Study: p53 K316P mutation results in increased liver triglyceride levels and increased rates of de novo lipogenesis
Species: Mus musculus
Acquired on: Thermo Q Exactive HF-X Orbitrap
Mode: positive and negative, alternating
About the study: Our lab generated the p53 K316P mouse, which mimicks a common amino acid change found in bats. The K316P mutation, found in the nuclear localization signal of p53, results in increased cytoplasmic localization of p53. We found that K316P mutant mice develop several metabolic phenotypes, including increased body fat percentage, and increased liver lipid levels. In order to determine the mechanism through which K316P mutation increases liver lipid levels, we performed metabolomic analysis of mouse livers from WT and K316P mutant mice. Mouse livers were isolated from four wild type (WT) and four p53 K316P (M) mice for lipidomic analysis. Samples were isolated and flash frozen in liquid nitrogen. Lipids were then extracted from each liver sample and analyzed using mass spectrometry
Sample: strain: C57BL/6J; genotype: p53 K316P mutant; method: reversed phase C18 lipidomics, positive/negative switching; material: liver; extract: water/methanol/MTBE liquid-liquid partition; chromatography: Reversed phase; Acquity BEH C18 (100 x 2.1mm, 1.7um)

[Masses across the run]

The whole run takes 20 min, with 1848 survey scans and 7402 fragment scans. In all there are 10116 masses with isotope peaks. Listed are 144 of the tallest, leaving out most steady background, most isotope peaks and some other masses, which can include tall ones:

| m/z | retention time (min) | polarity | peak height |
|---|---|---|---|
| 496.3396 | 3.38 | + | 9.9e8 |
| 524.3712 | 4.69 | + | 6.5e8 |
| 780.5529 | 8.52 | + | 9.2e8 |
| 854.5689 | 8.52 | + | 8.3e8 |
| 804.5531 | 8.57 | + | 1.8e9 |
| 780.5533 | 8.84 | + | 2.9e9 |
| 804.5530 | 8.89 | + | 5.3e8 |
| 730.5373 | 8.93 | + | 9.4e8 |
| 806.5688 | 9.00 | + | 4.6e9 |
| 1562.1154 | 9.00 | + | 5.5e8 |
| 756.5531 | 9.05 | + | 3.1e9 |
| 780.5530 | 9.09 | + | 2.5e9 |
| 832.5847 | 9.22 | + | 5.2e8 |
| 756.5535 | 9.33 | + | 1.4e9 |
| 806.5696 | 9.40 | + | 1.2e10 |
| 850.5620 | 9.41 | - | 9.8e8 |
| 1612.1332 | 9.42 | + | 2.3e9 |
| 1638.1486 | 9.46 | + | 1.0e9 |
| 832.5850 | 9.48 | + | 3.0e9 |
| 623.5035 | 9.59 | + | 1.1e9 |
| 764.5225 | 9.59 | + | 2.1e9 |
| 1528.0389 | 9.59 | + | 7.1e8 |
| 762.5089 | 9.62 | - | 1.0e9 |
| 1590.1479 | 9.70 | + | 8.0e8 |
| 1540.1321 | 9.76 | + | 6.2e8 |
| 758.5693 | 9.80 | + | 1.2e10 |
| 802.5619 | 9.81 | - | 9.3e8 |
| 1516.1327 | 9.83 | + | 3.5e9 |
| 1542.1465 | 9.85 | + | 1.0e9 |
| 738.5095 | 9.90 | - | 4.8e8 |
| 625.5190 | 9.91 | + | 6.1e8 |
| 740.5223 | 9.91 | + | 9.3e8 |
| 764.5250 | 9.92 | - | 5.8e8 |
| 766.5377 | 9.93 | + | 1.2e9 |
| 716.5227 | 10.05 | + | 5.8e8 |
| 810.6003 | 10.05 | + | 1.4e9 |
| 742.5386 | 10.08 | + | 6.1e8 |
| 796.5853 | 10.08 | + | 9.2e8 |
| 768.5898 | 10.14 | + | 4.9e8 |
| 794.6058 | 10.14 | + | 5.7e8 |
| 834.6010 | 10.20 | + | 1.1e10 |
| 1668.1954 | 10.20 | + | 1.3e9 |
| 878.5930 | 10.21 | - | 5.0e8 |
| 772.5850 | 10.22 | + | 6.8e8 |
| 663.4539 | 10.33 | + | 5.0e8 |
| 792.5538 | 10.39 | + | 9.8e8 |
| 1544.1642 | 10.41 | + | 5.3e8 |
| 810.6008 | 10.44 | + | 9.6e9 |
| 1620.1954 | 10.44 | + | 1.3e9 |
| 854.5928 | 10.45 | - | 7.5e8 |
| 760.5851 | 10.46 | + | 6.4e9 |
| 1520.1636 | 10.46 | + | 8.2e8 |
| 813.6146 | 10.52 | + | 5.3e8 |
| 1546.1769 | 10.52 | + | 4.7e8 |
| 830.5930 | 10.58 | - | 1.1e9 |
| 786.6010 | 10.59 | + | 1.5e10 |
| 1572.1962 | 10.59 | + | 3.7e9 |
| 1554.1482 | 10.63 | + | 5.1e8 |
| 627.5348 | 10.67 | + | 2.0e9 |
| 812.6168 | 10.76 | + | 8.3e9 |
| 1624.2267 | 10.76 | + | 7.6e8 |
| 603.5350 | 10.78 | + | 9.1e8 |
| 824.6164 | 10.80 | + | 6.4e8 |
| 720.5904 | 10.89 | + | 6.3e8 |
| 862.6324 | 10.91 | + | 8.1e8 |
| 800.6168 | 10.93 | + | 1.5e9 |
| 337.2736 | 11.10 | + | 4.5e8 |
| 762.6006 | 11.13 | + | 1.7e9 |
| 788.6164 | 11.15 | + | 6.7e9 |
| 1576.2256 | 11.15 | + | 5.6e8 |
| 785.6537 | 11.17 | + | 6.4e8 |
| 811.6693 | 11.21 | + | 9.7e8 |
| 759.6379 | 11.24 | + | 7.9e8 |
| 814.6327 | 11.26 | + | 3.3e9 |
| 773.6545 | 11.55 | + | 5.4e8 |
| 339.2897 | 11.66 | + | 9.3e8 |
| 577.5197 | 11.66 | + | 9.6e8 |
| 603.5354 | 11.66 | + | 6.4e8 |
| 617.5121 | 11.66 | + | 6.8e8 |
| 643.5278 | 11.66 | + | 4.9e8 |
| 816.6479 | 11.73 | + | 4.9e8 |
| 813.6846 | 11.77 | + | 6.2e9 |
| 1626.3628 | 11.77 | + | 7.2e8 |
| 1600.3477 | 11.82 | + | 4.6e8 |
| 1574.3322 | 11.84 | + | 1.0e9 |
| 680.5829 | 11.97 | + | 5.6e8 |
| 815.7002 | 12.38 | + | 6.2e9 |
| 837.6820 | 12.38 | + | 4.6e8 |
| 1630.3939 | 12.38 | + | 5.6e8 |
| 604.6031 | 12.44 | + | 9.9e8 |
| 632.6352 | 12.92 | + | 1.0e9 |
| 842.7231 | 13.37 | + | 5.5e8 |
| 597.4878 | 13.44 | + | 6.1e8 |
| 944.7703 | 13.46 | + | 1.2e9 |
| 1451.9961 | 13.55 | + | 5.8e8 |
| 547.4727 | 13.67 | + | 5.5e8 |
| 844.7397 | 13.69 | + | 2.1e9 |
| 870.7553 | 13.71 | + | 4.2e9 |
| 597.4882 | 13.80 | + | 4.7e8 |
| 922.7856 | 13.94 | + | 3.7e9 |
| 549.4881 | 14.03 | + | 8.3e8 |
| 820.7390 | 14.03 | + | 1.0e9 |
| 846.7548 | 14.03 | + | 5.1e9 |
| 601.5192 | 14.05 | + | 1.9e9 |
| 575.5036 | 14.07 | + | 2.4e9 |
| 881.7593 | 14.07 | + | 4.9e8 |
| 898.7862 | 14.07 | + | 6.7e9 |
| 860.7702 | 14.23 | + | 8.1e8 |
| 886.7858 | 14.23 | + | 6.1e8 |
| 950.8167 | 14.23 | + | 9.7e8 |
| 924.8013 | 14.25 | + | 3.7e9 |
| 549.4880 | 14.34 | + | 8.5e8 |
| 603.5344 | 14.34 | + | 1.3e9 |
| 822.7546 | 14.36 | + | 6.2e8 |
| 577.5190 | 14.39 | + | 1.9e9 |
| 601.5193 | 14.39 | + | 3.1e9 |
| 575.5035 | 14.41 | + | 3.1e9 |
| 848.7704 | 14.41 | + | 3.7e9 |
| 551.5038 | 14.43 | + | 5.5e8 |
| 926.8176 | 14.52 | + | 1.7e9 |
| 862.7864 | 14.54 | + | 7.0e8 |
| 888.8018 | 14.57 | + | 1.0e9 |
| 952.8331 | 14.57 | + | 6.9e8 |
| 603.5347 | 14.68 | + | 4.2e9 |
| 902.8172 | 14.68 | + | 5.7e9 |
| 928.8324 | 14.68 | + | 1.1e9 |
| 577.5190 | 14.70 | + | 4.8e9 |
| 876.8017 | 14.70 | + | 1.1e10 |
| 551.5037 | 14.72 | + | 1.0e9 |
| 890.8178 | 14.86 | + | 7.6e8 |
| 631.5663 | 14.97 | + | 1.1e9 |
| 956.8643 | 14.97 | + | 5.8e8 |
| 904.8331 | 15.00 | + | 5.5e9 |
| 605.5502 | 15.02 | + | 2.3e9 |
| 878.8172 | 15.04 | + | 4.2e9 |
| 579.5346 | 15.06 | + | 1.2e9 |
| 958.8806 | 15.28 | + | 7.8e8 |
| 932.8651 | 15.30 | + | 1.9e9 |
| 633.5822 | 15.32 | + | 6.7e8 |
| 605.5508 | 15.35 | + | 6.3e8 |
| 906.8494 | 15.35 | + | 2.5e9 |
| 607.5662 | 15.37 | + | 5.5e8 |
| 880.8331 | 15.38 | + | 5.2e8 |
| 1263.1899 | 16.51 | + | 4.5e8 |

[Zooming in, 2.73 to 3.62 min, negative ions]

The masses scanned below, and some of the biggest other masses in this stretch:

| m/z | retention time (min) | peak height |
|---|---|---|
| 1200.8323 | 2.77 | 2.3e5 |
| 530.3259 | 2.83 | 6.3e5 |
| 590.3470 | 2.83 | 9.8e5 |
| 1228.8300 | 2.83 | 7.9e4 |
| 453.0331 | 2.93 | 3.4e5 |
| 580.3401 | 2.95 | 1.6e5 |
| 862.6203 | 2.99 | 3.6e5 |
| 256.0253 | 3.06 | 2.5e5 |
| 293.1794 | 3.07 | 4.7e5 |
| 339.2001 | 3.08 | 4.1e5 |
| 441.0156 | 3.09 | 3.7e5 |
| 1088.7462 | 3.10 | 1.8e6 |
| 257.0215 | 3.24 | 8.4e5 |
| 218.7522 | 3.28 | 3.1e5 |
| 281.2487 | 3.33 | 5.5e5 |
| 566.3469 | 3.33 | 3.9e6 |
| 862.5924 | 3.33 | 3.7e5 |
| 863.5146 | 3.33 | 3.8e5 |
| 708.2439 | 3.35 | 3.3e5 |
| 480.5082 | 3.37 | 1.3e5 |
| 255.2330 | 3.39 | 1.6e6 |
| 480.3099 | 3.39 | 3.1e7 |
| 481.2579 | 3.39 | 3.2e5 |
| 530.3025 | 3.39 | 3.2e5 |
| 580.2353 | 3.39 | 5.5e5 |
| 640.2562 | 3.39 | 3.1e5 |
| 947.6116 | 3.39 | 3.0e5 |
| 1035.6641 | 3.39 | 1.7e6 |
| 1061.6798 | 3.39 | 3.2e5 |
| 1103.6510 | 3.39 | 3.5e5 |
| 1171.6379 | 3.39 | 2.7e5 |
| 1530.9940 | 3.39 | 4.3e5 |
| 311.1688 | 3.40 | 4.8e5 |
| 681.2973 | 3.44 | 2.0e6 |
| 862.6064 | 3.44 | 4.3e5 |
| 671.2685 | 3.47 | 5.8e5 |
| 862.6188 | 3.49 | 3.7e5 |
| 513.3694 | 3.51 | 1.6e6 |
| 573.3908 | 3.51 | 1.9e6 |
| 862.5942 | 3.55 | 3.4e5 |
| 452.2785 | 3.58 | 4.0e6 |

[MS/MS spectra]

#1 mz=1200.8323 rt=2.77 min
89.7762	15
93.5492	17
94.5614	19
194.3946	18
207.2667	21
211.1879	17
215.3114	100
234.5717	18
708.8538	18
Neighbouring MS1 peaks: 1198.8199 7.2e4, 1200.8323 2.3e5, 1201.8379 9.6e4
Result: Composition C62H110N11O12-; not identified further. This scan alone may not settle the call. Much of the strong signal is not assigned to this ion.

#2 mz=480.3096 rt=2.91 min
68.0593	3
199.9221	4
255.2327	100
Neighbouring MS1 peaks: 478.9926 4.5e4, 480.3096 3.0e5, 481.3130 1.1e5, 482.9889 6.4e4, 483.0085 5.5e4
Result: Ion formula probably C23H47NO7P-.

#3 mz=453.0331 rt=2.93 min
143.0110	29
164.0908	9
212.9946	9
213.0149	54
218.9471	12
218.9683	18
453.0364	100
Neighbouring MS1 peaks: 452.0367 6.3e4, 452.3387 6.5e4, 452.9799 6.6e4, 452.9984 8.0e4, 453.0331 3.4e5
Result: Not annotated.

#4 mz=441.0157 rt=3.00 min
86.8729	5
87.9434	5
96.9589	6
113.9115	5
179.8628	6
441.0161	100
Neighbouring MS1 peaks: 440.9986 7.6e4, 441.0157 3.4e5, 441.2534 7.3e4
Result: Likely inorganic or metal-containing ion.

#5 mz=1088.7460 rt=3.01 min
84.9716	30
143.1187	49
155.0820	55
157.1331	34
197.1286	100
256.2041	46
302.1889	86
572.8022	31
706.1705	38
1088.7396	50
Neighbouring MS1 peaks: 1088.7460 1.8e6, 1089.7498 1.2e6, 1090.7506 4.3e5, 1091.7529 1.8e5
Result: Ion formula probably C55H98N11O11-.
Peak assignments:
- 143.1187 = C7H15N2O-
- 155.0820 = C5H9N5O-•
- 256.2041 = C13H26N3O2-
- 302.1889 = C17H24N3O2-
- 1088.7396 = precursor
Possible structures for C55H99N11O11 [M-H]- (probability):
- CCC1NC(=O)CN(C)C(=O)C(C(C)C)N(C)C(=O)C(CC(C)C)N(C)C(=O)C(CC(C)C)N(C)C(=O)C(C)NC(=O)C(C)NC(=O)C(CC(C)C)N(C)C(=O)C(C(C)C)NC(=O)C(CC(C)C)N(C)C(=O)CN(C)C1=O, p=39%
- not listed, p=61%

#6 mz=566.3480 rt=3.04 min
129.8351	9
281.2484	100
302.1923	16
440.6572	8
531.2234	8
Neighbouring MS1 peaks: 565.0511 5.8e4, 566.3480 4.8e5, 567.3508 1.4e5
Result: Ion formula probably C27H53NO9P-.

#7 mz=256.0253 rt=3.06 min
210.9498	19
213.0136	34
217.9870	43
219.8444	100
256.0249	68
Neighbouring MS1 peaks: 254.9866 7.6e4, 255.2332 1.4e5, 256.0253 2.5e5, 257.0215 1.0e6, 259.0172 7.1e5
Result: Likely inorganic or metal-containing ion.

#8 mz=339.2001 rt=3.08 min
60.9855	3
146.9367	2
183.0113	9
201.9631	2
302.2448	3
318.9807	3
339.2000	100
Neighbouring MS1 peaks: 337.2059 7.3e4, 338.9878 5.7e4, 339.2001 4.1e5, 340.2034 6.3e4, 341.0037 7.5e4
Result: Ion formula probably C19H31O3S-. This scan alone may not settle the call.

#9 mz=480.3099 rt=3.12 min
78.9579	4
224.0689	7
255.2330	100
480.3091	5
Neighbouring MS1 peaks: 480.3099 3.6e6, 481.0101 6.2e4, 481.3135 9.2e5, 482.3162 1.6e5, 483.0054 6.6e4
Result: Likely formula C23H48NO7P ([M-H]-, ion C23H47NO7P-).
Peak assignments:
- 255.2330 = C16H31O2-
- 480.3091 = precursor

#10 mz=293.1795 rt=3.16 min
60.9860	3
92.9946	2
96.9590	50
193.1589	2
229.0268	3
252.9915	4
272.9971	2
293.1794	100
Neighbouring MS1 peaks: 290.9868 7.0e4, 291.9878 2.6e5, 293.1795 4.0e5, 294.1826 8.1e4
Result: Likely formula C14H30O4S ([M-H]-, ion C14H29O4S-).

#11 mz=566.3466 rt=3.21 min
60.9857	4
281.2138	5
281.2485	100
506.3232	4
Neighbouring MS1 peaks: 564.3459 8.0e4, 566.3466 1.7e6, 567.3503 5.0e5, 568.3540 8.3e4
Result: Composition C27H53NO9P-; not identified further.
Peak assignments:
- 281.2138 = C17H29O3-
- 281.2485 = C18H33O2-

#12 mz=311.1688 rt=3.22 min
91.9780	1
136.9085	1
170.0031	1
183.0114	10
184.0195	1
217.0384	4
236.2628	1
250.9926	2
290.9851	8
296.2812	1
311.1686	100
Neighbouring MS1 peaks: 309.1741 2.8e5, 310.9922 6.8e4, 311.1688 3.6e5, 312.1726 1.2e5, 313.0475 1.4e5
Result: Likely formula C17H28O3S ([M-H]-, ion C17H27O3S-).

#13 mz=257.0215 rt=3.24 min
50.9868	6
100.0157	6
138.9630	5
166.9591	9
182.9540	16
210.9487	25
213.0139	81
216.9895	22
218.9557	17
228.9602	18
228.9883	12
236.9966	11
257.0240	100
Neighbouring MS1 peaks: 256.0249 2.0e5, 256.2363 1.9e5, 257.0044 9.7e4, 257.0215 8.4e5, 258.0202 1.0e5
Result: Reads as nickel adduct ion (NiC6H16N2O3Cl-).

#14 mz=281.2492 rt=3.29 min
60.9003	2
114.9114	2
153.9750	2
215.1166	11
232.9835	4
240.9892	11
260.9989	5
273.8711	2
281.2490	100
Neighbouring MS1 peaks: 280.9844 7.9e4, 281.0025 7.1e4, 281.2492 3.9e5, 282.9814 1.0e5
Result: Elutes with scan 11, which has this ion among its fragments, so it may be a piece broken off in the ion source. Without that clue: Ion formula probably C18H33O2-.

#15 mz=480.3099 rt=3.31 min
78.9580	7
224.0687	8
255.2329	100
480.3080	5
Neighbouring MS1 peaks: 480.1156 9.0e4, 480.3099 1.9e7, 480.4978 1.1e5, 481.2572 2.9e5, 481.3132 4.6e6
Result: Likely formula C23H48NO7P ([M-H]-, ion C23H47NO7P-).
Peak assignments:
- 255.2329 = C16H31O2-
- 480.3080 = precursor

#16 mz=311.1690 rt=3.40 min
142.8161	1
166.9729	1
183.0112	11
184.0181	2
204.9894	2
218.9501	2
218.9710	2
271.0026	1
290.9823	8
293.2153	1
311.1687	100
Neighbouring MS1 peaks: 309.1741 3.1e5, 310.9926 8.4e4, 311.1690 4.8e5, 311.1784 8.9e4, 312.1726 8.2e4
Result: Likely formula C17H28O3S ([M-H]-, ion C17H27O3S-).

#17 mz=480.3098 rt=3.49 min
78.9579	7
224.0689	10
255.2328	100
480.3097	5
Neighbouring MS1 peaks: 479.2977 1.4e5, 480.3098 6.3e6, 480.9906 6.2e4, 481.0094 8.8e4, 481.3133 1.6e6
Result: Composition C23H47NO7P-; not identified further.

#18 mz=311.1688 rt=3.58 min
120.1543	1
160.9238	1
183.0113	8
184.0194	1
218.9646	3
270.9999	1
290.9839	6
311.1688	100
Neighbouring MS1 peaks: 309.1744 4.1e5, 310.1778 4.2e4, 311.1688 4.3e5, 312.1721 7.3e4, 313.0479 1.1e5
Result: Likely formula C17H28O3S ([M-H]-, ion C17H27O3S-).

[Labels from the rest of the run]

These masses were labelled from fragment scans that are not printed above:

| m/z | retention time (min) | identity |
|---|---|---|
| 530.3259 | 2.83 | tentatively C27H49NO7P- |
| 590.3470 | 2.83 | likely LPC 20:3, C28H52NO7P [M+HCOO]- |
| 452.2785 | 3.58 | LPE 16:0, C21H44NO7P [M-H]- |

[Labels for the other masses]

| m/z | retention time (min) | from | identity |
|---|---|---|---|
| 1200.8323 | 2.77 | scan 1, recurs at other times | probably C62H110N11O12- (the spectrum may be mixed) (perhaps background, or a peak's tail) |
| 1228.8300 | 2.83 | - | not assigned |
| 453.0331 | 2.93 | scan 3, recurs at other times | not assigned (perhaps background, or a peak's tail) |
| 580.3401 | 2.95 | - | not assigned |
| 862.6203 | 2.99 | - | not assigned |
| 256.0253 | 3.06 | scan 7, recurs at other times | probably an inorganic or metal-containing ion (perhaps background, or a peak's tail) |
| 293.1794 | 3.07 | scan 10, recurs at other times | probably C14H30O4S [M-H]- (perhaps background, or a peak's tail) |
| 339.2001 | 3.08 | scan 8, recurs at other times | tentatively C19H31O3S- (perhaps background, or a peak's tail) |
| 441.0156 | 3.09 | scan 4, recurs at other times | probably an inorganic or metal-containing ion (perhaps background, or a peak's tail) |
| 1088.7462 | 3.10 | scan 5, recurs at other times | tentatively C55H98N11O11- (perhaps background, or a peak's tail) |
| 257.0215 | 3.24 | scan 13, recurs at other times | probably a nickel adduct ion (perhaps background, or a peak's tail) |
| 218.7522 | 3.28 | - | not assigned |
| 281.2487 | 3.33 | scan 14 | tentatively C18H33O2- |
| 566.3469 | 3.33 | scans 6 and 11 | tentatively C27H53NO9P- |
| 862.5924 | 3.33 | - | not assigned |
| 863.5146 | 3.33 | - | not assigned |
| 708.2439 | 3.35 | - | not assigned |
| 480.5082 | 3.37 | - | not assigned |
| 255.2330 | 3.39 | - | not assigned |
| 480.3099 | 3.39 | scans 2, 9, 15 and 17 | probably C23H48NO7P [M-H]- |
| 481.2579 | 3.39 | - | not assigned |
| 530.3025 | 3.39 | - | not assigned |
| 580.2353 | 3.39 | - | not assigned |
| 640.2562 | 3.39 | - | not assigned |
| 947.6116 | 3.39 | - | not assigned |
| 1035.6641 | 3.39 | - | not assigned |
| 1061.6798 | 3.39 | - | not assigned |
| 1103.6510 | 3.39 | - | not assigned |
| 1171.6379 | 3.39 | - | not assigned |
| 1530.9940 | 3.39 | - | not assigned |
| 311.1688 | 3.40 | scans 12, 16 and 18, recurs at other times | probably C17H28O3S [M-H]- (perhaps background, or a peak's tail) |
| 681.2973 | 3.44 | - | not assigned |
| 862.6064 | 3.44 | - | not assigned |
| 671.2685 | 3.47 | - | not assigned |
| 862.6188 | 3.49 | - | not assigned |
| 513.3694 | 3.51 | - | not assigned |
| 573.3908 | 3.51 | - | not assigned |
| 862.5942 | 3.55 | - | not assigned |